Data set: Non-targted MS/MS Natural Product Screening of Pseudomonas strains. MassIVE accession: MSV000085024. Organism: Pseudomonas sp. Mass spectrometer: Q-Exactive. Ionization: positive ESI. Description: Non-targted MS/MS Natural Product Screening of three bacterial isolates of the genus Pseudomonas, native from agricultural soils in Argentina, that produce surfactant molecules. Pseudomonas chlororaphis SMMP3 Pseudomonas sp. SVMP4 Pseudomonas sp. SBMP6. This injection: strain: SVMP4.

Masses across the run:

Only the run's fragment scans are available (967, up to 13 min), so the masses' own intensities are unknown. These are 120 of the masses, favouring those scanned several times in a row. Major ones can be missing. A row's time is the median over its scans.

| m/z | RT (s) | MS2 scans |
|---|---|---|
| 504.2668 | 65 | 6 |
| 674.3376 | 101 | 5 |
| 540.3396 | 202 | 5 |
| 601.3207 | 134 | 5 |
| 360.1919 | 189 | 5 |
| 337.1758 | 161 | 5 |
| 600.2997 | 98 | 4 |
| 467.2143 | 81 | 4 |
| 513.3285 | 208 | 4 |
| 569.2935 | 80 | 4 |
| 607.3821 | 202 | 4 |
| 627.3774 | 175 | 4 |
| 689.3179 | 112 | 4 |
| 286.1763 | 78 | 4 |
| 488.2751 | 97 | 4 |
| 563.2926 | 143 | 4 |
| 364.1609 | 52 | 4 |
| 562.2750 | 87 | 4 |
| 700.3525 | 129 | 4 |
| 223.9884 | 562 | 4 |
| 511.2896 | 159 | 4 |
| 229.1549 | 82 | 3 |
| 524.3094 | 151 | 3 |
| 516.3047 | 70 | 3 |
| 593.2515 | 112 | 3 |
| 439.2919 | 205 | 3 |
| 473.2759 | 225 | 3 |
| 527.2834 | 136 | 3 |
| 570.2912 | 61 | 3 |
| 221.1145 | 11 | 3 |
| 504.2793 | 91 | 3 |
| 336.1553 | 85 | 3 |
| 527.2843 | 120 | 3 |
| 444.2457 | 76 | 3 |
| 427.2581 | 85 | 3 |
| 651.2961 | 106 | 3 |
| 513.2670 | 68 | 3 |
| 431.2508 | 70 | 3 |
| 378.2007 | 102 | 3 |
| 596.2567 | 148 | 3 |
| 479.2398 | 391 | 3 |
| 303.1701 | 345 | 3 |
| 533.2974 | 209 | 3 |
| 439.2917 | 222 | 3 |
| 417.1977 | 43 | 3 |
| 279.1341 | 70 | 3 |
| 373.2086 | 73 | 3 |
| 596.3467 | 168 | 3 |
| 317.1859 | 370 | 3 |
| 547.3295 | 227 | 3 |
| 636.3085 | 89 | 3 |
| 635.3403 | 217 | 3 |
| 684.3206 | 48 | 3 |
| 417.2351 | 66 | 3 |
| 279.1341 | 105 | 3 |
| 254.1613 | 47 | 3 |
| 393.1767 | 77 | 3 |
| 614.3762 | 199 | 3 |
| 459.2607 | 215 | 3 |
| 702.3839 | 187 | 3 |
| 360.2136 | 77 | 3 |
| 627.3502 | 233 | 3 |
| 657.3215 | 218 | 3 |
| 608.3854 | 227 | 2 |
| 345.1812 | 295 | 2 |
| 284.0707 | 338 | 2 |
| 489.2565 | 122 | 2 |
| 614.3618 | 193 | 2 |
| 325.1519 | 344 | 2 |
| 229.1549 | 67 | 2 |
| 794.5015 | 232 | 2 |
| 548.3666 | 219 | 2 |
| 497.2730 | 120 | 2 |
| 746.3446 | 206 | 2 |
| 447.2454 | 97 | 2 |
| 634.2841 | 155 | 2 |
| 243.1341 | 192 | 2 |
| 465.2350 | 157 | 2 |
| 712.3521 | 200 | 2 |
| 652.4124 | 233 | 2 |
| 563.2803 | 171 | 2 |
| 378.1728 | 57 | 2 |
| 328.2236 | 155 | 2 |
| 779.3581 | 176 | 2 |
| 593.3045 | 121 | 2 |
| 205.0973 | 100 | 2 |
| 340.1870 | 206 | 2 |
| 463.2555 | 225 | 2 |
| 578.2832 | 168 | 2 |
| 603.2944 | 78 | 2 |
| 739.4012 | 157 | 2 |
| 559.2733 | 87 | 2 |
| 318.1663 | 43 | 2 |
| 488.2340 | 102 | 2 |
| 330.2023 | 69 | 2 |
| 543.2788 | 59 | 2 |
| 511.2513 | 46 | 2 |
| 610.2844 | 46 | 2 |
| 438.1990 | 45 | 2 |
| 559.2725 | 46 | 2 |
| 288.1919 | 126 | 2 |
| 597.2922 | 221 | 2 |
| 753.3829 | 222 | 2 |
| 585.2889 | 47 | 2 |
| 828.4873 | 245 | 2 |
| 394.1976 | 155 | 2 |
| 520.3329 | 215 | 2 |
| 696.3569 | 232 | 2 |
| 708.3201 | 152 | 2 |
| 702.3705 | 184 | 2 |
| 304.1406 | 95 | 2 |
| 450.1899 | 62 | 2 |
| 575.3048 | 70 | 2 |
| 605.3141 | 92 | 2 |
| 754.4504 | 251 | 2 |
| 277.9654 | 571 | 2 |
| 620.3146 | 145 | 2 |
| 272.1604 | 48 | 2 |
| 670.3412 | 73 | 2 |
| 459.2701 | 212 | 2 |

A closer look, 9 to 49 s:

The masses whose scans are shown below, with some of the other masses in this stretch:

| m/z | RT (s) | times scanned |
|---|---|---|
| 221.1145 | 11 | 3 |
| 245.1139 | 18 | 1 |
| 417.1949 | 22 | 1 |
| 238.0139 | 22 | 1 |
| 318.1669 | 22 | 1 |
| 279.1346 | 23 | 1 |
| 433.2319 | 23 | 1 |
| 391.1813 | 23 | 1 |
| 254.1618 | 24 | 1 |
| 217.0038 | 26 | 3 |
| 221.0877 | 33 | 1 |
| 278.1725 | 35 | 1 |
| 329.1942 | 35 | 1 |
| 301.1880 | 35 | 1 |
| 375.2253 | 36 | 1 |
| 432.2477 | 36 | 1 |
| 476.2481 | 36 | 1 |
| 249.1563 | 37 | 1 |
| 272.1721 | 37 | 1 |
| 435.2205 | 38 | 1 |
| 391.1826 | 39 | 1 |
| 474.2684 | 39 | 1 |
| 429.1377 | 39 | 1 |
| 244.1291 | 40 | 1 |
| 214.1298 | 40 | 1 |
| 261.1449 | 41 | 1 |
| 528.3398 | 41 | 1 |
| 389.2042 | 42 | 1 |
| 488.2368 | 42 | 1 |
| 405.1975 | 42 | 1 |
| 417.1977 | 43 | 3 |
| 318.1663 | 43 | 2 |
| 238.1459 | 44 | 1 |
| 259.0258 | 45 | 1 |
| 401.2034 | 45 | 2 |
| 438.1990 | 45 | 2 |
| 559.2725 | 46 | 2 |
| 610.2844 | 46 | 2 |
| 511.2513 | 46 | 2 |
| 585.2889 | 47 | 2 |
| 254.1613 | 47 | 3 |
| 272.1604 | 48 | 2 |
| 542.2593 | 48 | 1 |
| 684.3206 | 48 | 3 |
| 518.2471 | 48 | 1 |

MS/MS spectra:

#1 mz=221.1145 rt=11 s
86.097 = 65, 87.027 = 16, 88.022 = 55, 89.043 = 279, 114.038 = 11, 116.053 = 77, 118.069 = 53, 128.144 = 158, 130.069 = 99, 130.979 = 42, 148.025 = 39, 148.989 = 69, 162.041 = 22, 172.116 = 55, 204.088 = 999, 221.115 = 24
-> [M+H]+ of C9H20N2S2; best candidate, uncertain: amino N,N-dibutylcarbamodithioate, CCCCN(CCCC)C(=S)SN.
Chance of each structure for C9H20N2S2 [M+H]+:
amino N,N-dibutylcarbamodithioate, CCCCN(CCCC)C(=S)SN 0.59
something else 0.41
Annotated peaks:
221.115 precursor
204.088 C9H18NS2+ (NH3 lost)
172.116 C9H18NS+ (H3NS lost)
130.069 C6H12NS+ (C3H9NS lost)
128.144 C8H18N+ (CH3NS2 lost)
118.069 C5H12NS+
116.053 C5H10NS+
89.043 C4H9S+
88.022 C3H6NS+
86.097 C5H12N+

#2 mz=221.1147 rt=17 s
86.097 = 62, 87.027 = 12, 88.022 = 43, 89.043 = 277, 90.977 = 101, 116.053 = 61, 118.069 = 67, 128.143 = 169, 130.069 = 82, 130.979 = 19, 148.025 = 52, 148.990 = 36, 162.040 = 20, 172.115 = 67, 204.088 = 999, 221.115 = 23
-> [M+H]+ of C9H20N2S2; best candidate, uncertain: amino N,N-dibutylcarbamodithioate, CCCCN(CCCC)C(=S)SN.
Chance of each structure for C9H20N2S2 [M+H]+:
amino N,N-dibutylcarbamodithioate, CCCCN(CCCC)C(=S)SN 0.59
something else 0.41
Annotated peaks:
221.115 precursor
204.088 C9H18NS2+ (NH3 lost)
172.115 C9H18NS+ (H3NS lost)
148.025 C5H10NS2+ (C4H11N lost)
130.069 C6H12NS+ (C3H9NS lost)
128.143 C8H18N+ (CH3NS2 lost)
118.069 C5H12NS+
116.053 C5H10NS+
89.043 C4H9S+
88.022 C3H6NS+
86.097 C5H12N+

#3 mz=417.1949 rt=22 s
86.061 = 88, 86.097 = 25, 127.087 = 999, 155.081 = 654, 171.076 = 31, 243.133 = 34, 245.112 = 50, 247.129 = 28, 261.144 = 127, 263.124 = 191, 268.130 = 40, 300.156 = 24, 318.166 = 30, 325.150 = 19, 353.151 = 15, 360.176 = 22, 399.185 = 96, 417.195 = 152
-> Fragments with one fitting formula: 155.081 C7H11N2O2+, 127.087 C6H11N2O+, 86.061 C4H8NO+.

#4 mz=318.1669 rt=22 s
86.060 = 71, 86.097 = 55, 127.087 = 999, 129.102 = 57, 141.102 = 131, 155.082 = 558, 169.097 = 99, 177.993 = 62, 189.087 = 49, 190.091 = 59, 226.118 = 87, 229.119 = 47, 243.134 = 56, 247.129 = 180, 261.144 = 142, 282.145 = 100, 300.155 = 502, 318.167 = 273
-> Likely formula C13H23N3O6 ([M+H]+, ion C13H24N3O6+).
Annotated peaks:
318.167 precursor
300.155 C13H22N3O5+ (H2O lost)
282.145 C13H20N3O4+ (2 H2O lost)
261.144 C11H21N2O5+ (C2H3NO lost)
247.129 C10H19N2O5+ (C3H5NO lost)
243.134 C11H19N2O4+ (C2H5NO2 lost)
229.119 C10H17N2O4+ (C3H7NO2 lost)
226.118 C10H16N3O3+ (C3H8O3 lost)
189.087 C7H13N2O4+
169.097 C8H13N2O2+
155.082 C7H11N2O2+
141.102 C7H13N2O+
129.102 C6H13N2O+
127.087 C6H11N2O+
86.097 C5H12N+
86.060 C4H8NO+

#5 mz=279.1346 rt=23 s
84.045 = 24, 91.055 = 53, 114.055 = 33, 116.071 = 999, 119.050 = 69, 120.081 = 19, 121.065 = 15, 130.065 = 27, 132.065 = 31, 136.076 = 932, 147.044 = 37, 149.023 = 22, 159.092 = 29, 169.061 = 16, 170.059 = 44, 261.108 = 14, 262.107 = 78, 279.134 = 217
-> Likely formula C14H18N2O4 ([M+H]+, ion C14H19N2O4+). Class: Carboxylic acids and derivatives.
Annotated peaks:
279.134 precursor
262.107 C14H16NO4+ (NH3 lost)
136.076 C8H10NO+
119.050 C8H7O+
116.071 C5H10NO2+
91.055 C7H7+

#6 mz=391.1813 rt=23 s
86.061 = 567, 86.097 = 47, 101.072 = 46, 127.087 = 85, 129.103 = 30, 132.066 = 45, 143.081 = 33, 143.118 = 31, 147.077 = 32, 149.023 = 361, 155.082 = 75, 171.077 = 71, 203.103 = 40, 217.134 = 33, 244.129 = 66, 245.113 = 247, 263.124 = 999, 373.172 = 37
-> Likely formula C15H26N4O8 ([M+H]+, ion C15H27N4O8+).
Annotated peaks:
263.124 C10H19N2O6+
245.113 C10H17N2O5+
244.129 C10H18N3O4+
203.103 C8H15N2O4+
171.077 C7H11N2O3+
155.082 C7H11N2O2+
149.023 C8H5O3+
132.066 C5H10NO3+
127.087 C6H11N2O+
101.072 C4H9N2O+
86.097 C5H12N+
86.061 C4H8NO+

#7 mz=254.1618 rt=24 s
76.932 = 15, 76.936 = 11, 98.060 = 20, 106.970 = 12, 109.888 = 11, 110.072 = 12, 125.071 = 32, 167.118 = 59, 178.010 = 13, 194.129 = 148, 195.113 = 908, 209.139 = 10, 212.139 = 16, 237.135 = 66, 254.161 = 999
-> [M+H]+ of C11H19N5O2; a weak lead is Verpacamide A, NC(N)=NCCCC1NC(=O)C2CCCN2C1=O or something close to it. Class: Carboxylic acids and derivatives.
Annotated peaks:
254.161 precursor
237.135 C11H17N4O2+ (NH3 lost)
195.113 C10H15N2O2+ (CH5N3 lost)
194.129 C10H16N3O+ (CH4N2O lost)
167.118 C9H15N2O+ (C2H5N3O lost)

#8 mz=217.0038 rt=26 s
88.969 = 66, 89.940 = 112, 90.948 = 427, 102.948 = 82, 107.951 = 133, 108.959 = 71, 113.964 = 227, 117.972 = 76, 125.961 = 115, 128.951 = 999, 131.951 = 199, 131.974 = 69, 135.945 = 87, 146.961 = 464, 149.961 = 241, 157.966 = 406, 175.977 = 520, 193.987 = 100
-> Likely inorganic or metal-containing ion.

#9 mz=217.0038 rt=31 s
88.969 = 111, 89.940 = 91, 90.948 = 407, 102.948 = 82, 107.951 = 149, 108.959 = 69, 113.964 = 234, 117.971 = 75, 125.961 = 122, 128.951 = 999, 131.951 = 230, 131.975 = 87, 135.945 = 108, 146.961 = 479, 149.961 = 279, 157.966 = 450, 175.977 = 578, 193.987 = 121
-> Likely inorganic or metal-containing ion.

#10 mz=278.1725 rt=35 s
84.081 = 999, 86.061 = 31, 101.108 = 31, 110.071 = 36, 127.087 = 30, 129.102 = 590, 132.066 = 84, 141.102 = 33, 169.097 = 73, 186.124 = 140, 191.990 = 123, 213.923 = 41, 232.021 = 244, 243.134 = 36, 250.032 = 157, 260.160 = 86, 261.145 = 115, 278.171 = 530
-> Formula candidates: C12H20N7O+ 0.48. Fragments with one fitting formula: 132.066 C5H10NO3+, 129.102 C6H13N2O+, 84.081 C5H10N+.

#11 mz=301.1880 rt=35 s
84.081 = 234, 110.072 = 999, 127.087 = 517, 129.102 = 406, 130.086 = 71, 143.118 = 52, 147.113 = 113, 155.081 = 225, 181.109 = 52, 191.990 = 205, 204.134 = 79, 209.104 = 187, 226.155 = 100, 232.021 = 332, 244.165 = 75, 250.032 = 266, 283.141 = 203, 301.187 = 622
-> Formula candidates: C13H25N4O4+ 0.31. Fragments with one fitting formula: 155.081 C7H11N2O2+, 147.113 C6H15N2O2+, 143.118 C7H15N2O+, 130.086 C6H12NO2+, 129.102 C6H13N2O+, 127.087 C6H11N2O+, 110.072 C5H8N3+, 84.081 C5H10N+.

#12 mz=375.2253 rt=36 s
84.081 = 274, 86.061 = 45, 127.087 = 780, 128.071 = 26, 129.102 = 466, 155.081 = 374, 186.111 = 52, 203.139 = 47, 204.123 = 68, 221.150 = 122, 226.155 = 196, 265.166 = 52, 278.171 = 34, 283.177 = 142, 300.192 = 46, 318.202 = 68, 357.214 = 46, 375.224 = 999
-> Formula candidates: C19H32N2NaO4+ 0.09. Fragments with one fitting formula: 155.081 C7H11N2O2+, 129.102 C6H13N2O+, 127.087 C6H11N2O+, 86.061 C4H8NO+, 84.081 C5H10N+.

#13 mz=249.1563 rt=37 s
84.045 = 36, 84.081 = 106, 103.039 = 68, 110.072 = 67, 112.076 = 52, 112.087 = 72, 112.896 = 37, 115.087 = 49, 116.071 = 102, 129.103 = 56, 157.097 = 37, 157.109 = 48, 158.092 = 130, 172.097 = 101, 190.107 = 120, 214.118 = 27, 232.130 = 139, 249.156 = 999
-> Tentative composition C9H21N4O4+. Class: Carboxylic acids and derivatives.
Annotated peaks:
249.156 precursor
232.130 C9H18N3O4+ (NH3 lost)
214.118 C9H16N3O3+ (H2O + NH3 lost)
190.107 C8H16NO4+ (CH5N3 lost)
172.097 C8H14NO3+ (CH7N3O lost)
158.092 C6H12N3O2+ (C3H9NO2 lost)
157.109 C6H13N4O+ (C3H8O3 lost)
157.097 C7H13N2O2+ (C2H8N2O2 lost)
129.103 C6H13N2O+
116.071 C5H10NO2+
115.087 C5H11N2O+
112.087 C5H10N3+
112.076 C6H10NO+
110.072 C5H8N3+
103.039 C4H7O3+
84.081 C5H10N+
84.045 C4H6NO+

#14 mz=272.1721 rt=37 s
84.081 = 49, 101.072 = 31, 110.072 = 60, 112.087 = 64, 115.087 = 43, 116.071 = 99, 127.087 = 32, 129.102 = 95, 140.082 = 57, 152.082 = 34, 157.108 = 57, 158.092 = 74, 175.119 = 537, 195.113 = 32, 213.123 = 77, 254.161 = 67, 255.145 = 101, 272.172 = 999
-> Likely formula C11H21N5O3 ([M+H]+, ion C11H22N5O3+). Class: Carboxylic acids and derivatives.
Chance of each structure for C11H21N5O3 [M+H]+:
NC(N)=NCCCC(N)C(=O)N1CCCC1C(=O)O 0.45
something else 0.55
Annotated peaks:
272.172 precursor
255.145 C11H19N4O3+ (NH3 lost)
254.161 C11H20N5O2+ (H2O lost)
213.123 C10H17N2O3+ (CH5N3 lost)
195.113 C10H15N2O2+ (CH7N3O lost)
175.119 C6H15N4O2+ (C5H7NO lost)
158.092 C6H12N3O2+
157.108 C6H13N4O+
152.082 C7H10N3O+
140.082 C6H10N3O+
129.102 C6H13N2O+
127.087 C6H11N2O+
116.071 C5H10NO2+
115.087 C5H11N2O+
112.087 C5H10N3+
110.072 C5H8N3+
101.072 C4H9N2O+
84.081 C5H10N+

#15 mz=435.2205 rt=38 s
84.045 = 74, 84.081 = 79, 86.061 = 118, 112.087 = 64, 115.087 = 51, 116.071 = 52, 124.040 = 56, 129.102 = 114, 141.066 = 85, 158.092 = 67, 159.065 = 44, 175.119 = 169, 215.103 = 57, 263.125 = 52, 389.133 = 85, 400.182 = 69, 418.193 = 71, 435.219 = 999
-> Formula candidates: C16H31N6O8+ 0.34. Mass differences fit NH3 to 418.193. Fragments with one fitting formula: 158.092 C6H12N3O2+, 141.066 C6H9N2O2+, 129.102 C6H13N2O+, 124.040 C6H6NO2+, 116.071 C5H10NO2+, 115.087 C5H11N2O+, 112.087 C5H10N3+, 86.061 C4H8NO+, 84.081 C5H10N+, 84.045 C4H6NO+.

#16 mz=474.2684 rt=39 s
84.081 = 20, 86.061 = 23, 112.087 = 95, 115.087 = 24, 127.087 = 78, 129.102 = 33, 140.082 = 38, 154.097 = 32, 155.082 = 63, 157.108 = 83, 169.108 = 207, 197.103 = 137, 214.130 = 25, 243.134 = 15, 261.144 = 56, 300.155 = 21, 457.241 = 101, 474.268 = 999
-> Fragments with one fitting formula: 169.108 C7H13N4O+, 157.108 C6H13N4O+, 155.082 C7H11N2O2+, 154.097 C7H12N3O+, 140.082 C6H10N3O+, 129.102 C6H13N2O+, 127.087 C6H11N2O+, 115.087 C5H11N2O+, 112.087 C5H10N3+, 86.061 C4H8NO+.

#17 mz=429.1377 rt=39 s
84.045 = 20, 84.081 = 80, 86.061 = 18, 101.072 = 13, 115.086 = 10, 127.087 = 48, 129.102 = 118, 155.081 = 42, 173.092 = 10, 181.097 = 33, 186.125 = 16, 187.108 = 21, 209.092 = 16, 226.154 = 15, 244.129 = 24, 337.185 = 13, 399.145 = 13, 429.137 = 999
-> Fragments with one fitting formula: 155.081 C7H11N2O2+, 129.102 C6H13N2O+, 127.087 C6H11N2O+, 115.086 C5H11N2O+, 86.061 C4H8NO+, 84.081 C5H10N+.

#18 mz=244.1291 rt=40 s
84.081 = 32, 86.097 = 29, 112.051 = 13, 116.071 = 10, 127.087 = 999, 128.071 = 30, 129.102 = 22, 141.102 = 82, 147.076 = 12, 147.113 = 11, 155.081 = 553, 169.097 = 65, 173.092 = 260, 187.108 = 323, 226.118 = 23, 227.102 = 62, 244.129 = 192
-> Composition C10H18N3O4+; not identified further. Class: Polypeptides.
Annotated peaks:
244.129 precursor
227.102 C10H15N2O4+ (NH3 lost)
187.108 C8H15N2O3+ (C2H3NO lost)
173.092 C7H13N2O3+ (C3H5NO lost)
169.097 C8H13N2O2+ (C2H5NO2 lost)
155.081 C7H11N2O2+ (C3H7NO2 lost)
141.102 C7H13N2O+
127.087 C6H11N2O+

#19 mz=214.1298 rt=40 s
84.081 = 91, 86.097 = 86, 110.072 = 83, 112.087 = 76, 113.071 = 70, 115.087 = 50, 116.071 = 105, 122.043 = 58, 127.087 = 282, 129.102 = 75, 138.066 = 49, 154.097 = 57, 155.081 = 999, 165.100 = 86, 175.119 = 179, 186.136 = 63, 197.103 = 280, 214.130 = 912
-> Composition C8H16N5O2+; not identified further. Class: Carboxylic acids and derivatives.
Annotated peaks:
214.130 precursor
197.103 C8H13N4O2+ (NH3 lost)
186.136 C7H16N5O+ (CO lost)
175.119 C6H15N4O2+ (C2HN lost)
155.081 C7H11N2O2+ (CH5N3 lost)
154.097 C7H12N3O+ (CH4N2O lost)
138.066 C6H8N3O+ (C2H8N2O lost)
129.102 C6H13N2O+ (C2H3N3O lost)
127.087 C6H11N2O+ (C2H5N3O lost)
116.071 C5H10NO2+ (C3H6N4 lost)
115.087 C5H11N2O+ (C3H5N3O lost)
113.071 C5H9N2O+
112.087 C5H10N3+
110.072 C5H8N3+
86.097 C5H12N+
84.081 C5H10N+

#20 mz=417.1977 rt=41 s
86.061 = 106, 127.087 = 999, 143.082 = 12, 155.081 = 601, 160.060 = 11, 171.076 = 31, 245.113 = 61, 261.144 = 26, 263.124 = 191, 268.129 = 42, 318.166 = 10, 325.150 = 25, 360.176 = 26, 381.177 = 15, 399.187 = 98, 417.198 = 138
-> Formula candidates: C17H29N4O8+ 0.33. Fragments with one fitting formula: 155.081 C7H11N2O2+, 127.087 C6H11N2O+, 86.061 C4H8NO+.

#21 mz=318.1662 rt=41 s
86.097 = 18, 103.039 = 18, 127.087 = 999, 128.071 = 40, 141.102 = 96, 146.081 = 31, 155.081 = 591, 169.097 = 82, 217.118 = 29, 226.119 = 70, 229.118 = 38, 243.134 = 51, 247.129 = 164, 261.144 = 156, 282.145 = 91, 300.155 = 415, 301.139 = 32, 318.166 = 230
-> Composition C13H24N3O6+; not identified further.
Annotated peaks:
318.166 precursor
300.155 C13H22N3O5+ (H2O lost)
282.145 C13H20N3O4+ (2 H2O lost)
261.144 C11H21N2O5+ (C2H3NO lost)
247.129 C10H19N2O5+ (C3H5NO lost)
243.134 C11H19N2O4+ (C2H5NO2 lost)
226.119 C10H16N3O3+ (C3H8O3 lost)
169.097 C8H13N2O2+
155.081 C7H11N2O2+
141.102 C7H13N2O+
128.071 C6H10NO2+
127.087 C6H11N2O+

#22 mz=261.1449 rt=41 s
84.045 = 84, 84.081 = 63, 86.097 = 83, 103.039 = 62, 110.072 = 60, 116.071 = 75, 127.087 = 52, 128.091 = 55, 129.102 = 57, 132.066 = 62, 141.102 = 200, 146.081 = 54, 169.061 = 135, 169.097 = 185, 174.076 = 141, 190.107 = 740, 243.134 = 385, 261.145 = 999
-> Tentative composition C11H21N2O5+.
Annotated peaks:
261.145 precursor
243.134 C11H19N2O4+ (H2O lost)
190.107 C8H16NO4+ (C3H5NO lost)
174.076 C7H12NO4+ (C4H9NO lost)
169.097 C8H13N2O2+ (C3H8O3 lost)
146.081 C6H12NO3+
141.102 C7H13N2O+
132.066 C5H10NO3+
129.102 C6H13N2O+
127.087 C6H11N2O+
116.071 C5H10NO2+
103.039 C4H7O3+
86.097 C5H12N+
84.081 C5H10N+
84.045 C4H6NO+

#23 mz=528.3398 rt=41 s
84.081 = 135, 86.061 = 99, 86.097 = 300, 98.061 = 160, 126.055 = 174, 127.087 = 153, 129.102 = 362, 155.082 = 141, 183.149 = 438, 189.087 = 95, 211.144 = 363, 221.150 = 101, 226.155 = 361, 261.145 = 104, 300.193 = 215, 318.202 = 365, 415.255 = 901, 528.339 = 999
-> Likely formula C25H45N5O7 ([M+H]+, ion C25H46N5O7+).
Annotated peaks:
528.339 precursor
415.255 C19H35N4O6+
318.202 C14H28N3O5+
300.193 C14H26N3O4+
261.145 C11H21N2O5+
226.155 C11H20N3O2+
221.150 C9H21N2O4+
211.144 C11H19N2O2+
189.087 C7H13N2O4+
183.149 C10H19N2O+
155.082 C7H11N2O2+
129.102 C6H13N2O+
127.087 C6H11N2O+
126.055 C6H8NO2+
98.061 C5H8NO+
86.097 C5H12N+
86.061 C4H8NO+
84.081 C5H10N+

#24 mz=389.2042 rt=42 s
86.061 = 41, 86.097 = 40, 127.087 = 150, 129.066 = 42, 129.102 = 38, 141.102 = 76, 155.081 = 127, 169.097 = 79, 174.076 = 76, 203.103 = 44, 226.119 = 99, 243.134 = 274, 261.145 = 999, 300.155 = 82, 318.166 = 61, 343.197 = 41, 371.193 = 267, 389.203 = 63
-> Formula candidates: C16H29N4O7+ 0.49. Fragments with one fitting formula: 174.076 C7H12NO4+, 169.097 C8H13N2O2+, 155.081 C7H11N2O2+, 141.102 C7H13N2O+, 127.087 C6H11N2O+.

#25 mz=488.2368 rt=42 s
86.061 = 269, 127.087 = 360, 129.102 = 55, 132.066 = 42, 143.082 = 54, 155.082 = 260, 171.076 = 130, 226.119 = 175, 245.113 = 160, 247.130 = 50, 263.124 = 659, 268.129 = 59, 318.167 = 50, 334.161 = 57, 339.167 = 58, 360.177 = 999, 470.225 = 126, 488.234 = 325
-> Formula candidates: C20H34N5O9+ 0.10. Fragments with one fitting formula: 171.076 C7H11N2O3+, 155.082 C7H11N2O2+, 143.082 C6H11N2O2+, 129.102 C6H13N2O+, 127.087 C6H11N2O+, 86.061 C4H8NO+.

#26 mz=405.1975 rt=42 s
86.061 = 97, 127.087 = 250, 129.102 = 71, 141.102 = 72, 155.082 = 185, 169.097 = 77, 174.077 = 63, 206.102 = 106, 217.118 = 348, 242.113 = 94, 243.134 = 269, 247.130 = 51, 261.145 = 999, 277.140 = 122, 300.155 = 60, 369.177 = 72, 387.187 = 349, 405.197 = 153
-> Tentative composition C16H29N4O8+.
Annotated peaks:
405.197 precursor
387.187 C16H27N4O7+ (H2O lost)
369.177 C16H25N4O6+ (2 H2O lost)
300.155 C13H22N3O5+
277.140 C11H21N2O6+
261.145 C11H21N2O5+
247.130 C10H19N2O5+
243.134 C11H19N2O4+
242.113 C10H16N3O4+
217.118 C9H17N2O4+
206.102 C8H16NO5+
174.077 C7H12NO4+
169.097 C8H13N2O2+
155.082 C7H11N2O2+
141.102 C7H13N2O+
129.102 C6H13N2O+
127.087 C6H11N2O+
86.061 C4H8NO+

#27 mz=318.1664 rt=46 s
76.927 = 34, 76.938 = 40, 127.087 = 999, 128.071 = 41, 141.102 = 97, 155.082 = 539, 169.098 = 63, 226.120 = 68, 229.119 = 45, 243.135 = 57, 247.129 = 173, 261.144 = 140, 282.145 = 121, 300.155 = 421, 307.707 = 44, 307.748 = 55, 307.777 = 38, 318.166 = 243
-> Composition C13H24N3O6+; not identified further.
Annotated peaks:
318.166 precursor
300.155 C13H22N3O5+ (H2O lost)
282.145 C13H20N3O4+ (2 H2O lost)
261.144 C11H21N2O5+ (C2H3NO lost)
247.129 C10H19N2O5+ (C3H5NO lost)
243.135 C11H19N2O4+ (C2H5NO2 lost)
229.119 C10H17N2O4+ (C3H7NO2 lost)
226.120 C10H16N3O3+ (C3H8O3 lost)
169.098 C8H13N2O2+
155.082 C7H11N2O2+
141.102 C7H13N2O+
128.071 C6H10NO2+
127.087 C6H11N2O+

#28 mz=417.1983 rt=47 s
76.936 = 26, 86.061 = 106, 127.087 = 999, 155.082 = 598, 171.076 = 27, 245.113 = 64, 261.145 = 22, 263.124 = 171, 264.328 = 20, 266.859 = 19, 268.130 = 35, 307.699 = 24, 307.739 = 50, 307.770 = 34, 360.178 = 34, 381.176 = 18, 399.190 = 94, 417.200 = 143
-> Formula candidates: C17H29N4O8+ 0.55; C23H27F2N2O3+ 0.18. The first would be C17H28N4O8 as [M+H]+. Assuming C17H29N4O8+: fragment formulas: 263.124 C10H19N2O6+, 245.113 C10H17N2O5+, 155.082 C7H11N2O2+, 127.087 C6H11N2O+, 86.061 C4H8NO+.

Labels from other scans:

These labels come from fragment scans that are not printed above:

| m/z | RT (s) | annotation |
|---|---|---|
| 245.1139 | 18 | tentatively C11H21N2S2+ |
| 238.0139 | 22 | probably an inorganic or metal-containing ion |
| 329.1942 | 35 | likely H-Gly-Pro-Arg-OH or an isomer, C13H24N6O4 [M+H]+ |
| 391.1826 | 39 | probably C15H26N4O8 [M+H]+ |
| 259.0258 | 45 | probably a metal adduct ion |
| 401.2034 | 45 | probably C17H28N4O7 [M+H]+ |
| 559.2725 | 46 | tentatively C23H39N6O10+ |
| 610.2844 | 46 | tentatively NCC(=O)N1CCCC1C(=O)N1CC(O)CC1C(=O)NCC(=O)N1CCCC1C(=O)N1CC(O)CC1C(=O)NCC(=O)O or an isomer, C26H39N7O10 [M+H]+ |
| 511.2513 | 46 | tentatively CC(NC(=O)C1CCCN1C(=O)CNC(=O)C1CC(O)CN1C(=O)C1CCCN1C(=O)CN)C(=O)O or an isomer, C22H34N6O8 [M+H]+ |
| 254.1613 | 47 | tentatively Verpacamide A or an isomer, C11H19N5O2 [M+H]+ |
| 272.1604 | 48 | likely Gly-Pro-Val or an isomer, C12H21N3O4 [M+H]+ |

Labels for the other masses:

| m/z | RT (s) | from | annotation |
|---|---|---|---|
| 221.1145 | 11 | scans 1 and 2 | tentatively amino N,N-dibutylcarbamodithioate, C9H20N2S2 [M+H]+ |
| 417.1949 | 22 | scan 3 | unknown |
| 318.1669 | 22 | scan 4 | probably C13H23N3O6 [M+H]+ |
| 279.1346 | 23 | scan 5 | probably C14H18N2O4 [M+H]+ |
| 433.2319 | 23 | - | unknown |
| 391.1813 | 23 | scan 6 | probably C15H26N4O8 [M+H]+ |
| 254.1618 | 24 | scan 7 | tentatively Verpacamide A or an isomer, C11H19N5O2 [M+H]+ |
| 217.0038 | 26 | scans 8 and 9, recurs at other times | probably an inorganic or metal-containing ion (perhaps background, or a peak's tail) |
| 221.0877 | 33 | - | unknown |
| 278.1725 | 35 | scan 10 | unknown |
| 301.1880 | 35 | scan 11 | unknown |
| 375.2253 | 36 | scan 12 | unknown |
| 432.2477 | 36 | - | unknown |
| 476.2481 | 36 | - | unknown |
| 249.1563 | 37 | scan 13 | tentatively C9H21N4O4+ |
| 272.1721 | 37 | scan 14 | probably C11H21N5O3 [M+H]+ |
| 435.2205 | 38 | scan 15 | unknown |
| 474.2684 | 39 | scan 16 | unknown |
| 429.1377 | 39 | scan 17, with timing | probably [M+K]+ of the molecule that gives 391.1826 (C15H26N4O8) |
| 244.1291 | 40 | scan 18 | C10H18N3O4+ |
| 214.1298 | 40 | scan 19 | C8H16N5O2+ |
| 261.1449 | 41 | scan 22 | tentatively C11H21N2O5+ |
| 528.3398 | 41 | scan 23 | probably C25H45N5O7 [M+H]+ |
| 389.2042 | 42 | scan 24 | unknown |
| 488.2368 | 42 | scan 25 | unknown |
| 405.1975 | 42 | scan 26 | tentatively C16H29N4O8+ |
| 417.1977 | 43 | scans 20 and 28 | unknown |
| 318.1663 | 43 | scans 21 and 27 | C13H24N3O6+ |
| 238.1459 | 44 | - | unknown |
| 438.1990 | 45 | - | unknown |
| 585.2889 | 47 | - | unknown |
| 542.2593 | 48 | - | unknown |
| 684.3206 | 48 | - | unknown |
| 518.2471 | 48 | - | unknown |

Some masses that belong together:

- At 39 s, 2 masses probably come from one molecule, C15H26N4O8: 391.1826 [M+H]+ and 429.1377 [M+K]+.